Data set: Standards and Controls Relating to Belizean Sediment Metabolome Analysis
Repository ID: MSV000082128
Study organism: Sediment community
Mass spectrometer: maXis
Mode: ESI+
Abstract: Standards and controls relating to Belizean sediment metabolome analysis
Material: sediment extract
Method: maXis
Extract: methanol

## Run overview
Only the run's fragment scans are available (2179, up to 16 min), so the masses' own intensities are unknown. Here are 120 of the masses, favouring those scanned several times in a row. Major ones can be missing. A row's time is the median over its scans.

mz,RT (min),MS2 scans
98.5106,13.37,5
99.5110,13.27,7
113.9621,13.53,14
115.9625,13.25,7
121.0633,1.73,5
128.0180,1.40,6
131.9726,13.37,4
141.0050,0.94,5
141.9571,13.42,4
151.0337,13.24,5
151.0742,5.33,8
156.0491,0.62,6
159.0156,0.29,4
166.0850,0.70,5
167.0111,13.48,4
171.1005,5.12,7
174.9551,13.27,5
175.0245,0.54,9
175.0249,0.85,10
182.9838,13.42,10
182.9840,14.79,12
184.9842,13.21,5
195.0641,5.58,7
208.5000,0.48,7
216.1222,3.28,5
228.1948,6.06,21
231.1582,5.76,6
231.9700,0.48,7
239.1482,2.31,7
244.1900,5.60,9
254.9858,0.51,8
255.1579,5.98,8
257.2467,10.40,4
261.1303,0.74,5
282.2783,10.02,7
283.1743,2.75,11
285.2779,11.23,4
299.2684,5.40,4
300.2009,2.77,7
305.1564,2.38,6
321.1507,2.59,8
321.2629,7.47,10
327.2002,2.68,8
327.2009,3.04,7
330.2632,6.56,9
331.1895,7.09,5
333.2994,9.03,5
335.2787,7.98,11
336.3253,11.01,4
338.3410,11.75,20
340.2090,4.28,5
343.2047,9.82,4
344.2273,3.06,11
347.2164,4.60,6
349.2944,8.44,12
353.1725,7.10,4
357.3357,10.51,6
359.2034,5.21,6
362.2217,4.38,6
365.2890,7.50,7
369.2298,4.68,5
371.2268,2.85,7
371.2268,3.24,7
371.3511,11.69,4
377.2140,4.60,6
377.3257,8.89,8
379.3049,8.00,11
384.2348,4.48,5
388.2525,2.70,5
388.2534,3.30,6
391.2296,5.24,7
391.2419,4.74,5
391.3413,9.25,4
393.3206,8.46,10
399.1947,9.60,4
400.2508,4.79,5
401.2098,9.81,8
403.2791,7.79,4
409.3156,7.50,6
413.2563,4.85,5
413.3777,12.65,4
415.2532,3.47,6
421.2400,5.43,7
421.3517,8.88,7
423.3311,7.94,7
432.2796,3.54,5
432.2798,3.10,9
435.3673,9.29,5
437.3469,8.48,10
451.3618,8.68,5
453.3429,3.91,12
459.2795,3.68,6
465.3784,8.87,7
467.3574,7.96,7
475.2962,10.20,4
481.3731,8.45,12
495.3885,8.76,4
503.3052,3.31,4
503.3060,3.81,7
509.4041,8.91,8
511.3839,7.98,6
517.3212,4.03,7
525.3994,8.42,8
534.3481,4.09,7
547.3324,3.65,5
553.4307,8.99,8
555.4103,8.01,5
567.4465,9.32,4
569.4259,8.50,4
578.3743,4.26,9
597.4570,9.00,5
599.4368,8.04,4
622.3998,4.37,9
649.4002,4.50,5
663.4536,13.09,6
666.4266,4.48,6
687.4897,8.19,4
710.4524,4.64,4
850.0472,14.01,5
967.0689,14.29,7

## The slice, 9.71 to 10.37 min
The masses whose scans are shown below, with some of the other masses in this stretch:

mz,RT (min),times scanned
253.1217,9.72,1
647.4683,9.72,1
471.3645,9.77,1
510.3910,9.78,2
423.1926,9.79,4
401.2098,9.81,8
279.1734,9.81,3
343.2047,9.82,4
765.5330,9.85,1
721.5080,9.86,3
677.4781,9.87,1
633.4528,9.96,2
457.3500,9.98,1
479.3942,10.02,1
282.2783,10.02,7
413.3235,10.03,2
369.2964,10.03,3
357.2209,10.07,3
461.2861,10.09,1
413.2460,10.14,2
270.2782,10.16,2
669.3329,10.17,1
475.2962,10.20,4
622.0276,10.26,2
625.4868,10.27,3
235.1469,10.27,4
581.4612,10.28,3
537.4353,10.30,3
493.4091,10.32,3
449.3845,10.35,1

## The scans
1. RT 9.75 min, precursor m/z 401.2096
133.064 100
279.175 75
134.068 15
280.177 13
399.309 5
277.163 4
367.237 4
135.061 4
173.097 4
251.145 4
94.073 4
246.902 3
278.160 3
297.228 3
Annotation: Tentative formulas, best first: C19H33N2O5S+, score 0.11. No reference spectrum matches.

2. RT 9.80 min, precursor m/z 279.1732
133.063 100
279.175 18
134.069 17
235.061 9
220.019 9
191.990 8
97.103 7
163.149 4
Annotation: Tentative formulas, best first: C20H23O+, score 0.52. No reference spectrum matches.

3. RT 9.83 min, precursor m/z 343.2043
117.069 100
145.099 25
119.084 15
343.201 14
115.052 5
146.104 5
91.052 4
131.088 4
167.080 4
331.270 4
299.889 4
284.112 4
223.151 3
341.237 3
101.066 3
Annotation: Small ions: 119.084 C9H11+, 117.069 C9H9+. Tentative formulas, best first: C17H31N2O3S+, score 0.14. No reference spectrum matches.

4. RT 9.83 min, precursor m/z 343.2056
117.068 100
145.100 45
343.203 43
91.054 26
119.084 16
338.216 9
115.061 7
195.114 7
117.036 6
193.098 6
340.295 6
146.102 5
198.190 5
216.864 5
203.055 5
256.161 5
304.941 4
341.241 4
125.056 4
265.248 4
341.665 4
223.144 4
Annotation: Small ions: 145.100 C11H13+, 91.054 C7H7+. Commonly read as 91.054 (benzyl or tropylium), though other structures fit. Formula: undetermined. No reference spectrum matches.

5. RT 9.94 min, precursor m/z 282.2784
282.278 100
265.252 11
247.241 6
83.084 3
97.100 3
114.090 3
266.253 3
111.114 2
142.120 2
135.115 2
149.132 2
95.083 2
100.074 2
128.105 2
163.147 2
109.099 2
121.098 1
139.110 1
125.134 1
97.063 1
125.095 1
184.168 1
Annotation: Ion formula C18H36NO+; adduct and structure open.

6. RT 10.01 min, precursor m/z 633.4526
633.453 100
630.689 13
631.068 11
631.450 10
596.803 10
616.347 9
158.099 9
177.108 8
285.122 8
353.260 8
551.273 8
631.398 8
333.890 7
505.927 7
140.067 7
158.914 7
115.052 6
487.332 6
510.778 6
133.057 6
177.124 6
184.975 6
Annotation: Ion formula C32H66NaO10+; adduct and structure open. Another ion of the same compound would help confirm this.

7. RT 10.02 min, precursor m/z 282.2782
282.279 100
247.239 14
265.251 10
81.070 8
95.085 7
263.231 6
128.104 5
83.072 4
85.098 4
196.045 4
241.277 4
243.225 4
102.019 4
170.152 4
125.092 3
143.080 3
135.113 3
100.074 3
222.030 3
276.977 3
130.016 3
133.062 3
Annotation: Best ion formula, uncertain: C18H36NO+.

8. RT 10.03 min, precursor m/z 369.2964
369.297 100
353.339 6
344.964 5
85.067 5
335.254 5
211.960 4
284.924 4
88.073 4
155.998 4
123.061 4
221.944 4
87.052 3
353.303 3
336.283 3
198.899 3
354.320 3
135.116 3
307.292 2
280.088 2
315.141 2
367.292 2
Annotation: Ion formula C20H42NaO4+; adduct and structure open. Another ion of the same compound would help confirm this.

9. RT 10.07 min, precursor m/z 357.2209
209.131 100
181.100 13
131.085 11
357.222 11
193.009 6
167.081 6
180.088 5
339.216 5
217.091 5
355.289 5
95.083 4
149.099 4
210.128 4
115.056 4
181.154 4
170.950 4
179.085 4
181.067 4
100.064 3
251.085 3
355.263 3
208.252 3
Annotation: Small ions: 167.081 C8H11N2O2+, 131.085 C10H11+. Tentative formulas, best first: C26H29O+, score 0.43; C18H33N2O3S+, score 0.09. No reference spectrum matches.

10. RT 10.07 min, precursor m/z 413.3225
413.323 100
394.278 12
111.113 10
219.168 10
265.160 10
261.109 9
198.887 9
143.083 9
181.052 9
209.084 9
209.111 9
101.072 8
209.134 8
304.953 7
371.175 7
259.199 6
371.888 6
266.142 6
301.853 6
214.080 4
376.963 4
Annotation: Ion formula C22H46NaO5+; adduct and structure open. Another ion of the same compound would help confirm this.

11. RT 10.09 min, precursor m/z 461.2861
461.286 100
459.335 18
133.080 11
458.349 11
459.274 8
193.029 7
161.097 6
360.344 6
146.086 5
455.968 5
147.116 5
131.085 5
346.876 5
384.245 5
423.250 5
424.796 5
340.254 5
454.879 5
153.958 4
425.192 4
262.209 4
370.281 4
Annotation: Small ions: 147.116 C11H15+, 131.085 C10H11+. Formula: undetermined. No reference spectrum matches.

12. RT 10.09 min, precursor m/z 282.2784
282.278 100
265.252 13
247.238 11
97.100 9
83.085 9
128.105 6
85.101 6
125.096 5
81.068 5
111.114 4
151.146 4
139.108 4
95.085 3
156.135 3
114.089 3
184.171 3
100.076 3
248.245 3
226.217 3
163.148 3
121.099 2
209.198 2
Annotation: Ion formula C18H36NO+; adduct and structure open.

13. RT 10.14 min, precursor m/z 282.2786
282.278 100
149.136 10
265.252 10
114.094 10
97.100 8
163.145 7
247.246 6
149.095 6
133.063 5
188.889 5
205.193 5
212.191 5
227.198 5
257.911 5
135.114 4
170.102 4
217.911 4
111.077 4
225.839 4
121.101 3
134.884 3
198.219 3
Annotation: Ion formula C18H36NO+; adduct and structure open.

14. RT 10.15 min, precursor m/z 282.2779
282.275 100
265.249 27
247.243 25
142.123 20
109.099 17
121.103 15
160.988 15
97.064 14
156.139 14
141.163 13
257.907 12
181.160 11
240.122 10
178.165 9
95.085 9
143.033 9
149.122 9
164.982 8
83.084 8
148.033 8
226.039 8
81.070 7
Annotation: Small ions: 141.163 C10H21+, 95.085 C7H11+. Formula: undetermined. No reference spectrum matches.

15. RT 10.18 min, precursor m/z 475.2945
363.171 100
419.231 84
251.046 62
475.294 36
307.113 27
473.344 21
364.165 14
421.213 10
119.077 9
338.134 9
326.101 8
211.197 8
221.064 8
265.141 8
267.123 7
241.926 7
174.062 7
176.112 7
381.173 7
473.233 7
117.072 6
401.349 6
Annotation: Best ion formula, uncertain: C28H44O4P+. This scan alone may not settle the call. (p = 0.82).
Peaks: m/z 251.046 C12H12O4P+ | m/z 363.171 C20H28O4P+ | m/z 419.231 C24H36O4P+ (C4H8 lost) | m/z 475.294 C28H44O4P+ (precursor)

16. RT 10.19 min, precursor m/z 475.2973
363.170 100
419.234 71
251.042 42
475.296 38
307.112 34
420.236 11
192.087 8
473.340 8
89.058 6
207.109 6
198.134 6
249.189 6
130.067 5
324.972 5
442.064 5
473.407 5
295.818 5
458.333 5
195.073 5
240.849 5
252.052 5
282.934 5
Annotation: Best ion formula, uncertain: C28H44O4P+. This scan alone may not settle the call.

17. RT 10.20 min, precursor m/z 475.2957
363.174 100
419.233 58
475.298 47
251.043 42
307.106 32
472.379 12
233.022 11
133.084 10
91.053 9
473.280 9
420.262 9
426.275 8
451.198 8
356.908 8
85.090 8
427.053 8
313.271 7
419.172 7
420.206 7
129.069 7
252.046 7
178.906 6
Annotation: C28H44O4P+; most likely C28H43O4P as [M+H]+. No structure assigned.

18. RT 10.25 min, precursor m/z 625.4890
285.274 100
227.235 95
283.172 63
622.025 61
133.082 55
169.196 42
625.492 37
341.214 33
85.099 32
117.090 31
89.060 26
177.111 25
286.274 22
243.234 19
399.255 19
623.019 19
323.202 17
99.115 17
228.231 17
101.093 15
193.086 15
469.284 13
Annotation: Ion formula C33H69O10+; adduct and structure open. This scan alone may not settle the call. Some main peaks are unassigned, so the spectrum may be mixed.

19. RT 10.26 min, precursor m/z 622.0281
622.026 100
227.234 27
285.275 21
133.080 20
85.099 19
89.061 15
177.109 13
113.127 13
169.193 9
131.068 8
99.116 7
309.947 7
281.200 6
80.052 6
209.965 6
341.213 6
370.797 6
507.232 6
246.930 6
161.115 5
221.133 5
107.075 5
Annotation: Small ions: 169.193 C12H25+, 99.116 C7H15+. Formula: undetermined. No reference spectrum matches.

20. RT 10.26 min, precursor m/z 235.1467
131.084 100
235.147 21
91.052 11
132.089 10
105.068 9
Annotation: Small ions: 131.084 C10H11+. Tentative formulas, best first: C18H19+, score 0.29. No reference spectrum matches.

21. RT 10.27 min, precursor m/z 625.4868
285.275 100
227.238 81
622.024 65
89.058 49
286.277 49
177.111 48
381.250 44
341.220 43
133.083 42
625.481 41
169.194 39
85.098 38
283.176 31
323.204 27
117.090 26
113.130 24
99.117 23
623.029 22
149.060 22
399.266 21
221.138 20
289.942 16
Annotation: Small ions: 169.194 C12H25+, 117.090 C6H13O2+. Formula: undetermined. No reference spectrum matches.

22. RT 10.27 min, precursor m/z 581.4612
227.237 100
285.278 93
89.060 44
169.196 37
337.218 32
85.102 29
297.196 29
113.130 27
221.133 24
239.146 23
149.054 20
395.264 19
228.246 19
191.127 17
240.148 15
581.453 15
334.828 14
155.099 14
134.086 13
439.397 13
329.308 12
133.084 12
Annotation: Best ion formula, uncertain: C31H65O9+.

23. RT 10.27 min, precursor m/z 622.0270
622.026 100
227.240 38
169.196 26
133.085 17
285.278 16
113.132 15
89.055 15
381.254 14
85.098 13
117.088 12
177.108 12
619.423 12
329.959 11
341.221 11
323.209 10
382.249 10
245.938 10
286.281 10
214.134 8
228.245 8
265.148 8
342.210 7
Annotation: Small ions: 133.085 C6H13O3+, 113.132 C8H17+. Commonly read as 133.085 (polyethylene glycol unit), though other structures fit. Formula: undetermined. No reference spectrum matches.

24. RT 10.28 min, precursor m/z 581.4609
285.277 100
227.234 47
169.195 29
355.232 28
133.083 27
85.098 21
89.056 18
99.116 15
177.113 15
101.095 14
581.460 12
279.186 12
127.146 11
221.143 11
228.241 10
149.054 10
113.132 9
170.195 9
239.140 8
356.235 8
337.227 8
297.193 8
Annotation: Small ions: 169.195 C12H25+, 113.132 C8H17+, 99.116 C7H15+. Formula: undetermined. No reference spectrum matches.

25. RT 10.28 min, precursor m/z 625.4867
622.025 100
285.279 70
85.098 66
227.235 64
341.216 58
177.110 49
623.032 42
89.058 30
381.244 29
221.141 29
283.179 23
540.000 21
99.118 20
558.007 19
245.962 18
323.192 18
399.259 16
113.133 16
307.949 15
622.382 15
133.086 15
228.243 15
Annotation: Best ion formula, uncertain: C33H69O10+. Some main peaks are unassigned, so the spectrum may be mixed.

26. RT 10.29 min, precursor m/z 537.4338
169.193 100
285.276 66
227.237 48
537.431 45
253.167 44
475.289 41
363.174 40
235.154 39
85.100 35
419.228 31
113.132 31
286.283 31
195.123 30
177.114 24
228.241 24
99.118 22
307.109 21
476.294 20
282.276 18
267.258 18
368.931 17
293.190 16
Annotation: Small ions: 169.193 C12H25+, 113.132 C8H17+, 85.100 C6H13+. Formula: undetermined. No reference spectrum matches.

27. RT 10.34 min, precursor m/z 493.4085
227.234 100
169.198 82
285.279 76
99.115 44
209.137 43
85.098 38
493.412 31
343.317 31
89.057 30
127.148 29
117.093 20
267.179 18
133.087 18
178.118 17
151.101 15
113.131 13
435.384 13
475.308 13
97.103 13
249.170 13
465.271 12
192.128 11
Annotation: Ion formula C27H57O7+; adduct and structure open. Some main peaks are unassigned, so the spectrum may be mixed.

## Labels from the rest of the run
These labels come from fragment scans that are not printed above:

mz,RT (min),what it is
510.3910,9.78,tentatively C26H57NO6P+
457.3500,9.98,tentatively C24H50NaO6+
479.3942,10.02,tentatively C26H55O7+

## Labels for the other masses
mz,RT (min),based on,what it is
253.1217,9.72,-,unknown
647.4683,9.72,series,"probably an ethoxylated polymer, in a series with steps of C2H4O"
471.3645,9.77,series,"probably an ethoxylated polymer, in a series with steps of C2H4O"
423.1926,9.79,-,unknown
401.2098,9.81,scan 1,unknown
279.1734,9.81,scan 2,unknown
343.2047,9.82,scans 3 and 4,unknown
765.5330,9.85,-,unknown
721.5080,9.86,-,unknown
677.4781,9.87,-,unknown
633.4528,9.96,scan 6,probably C32H66NaO10+
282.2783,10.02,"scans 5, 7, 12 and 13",probably C18H36NO+
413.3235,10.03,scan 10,probably C22H46NaO5+
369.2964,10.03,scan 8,probably C20H42NaO4+
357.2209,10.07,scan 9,unknown
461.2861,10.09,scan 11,unknown
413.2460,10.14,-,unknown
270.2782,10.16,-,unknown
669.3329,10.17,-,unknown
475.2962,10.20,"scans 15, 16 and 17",probably C28H43O4P [M+H]+
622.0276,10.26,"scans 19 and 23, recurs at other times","unknown (perhaps background, or a peak's tail)"
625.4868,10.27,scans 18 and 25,"probably C33H69O10+ (the spectrum may be mixed), in a PEG-type series, so probably a contaminant"
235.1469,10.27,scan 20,unknown
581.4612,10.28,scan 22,"tentatively C31H65O9+, in a PEG-type series, so probably a contaminant"
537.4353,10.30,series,"probably an ethoxylated polymer, in a series with steps of C2H4O"
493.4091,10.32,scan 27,"probably C27H57O7+ (the spectrum may be mixed), in a PEG-type series, so probably a contaminant"
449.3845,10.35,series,"probably an ethoxylated polymer, in a series with steps of C2H4O"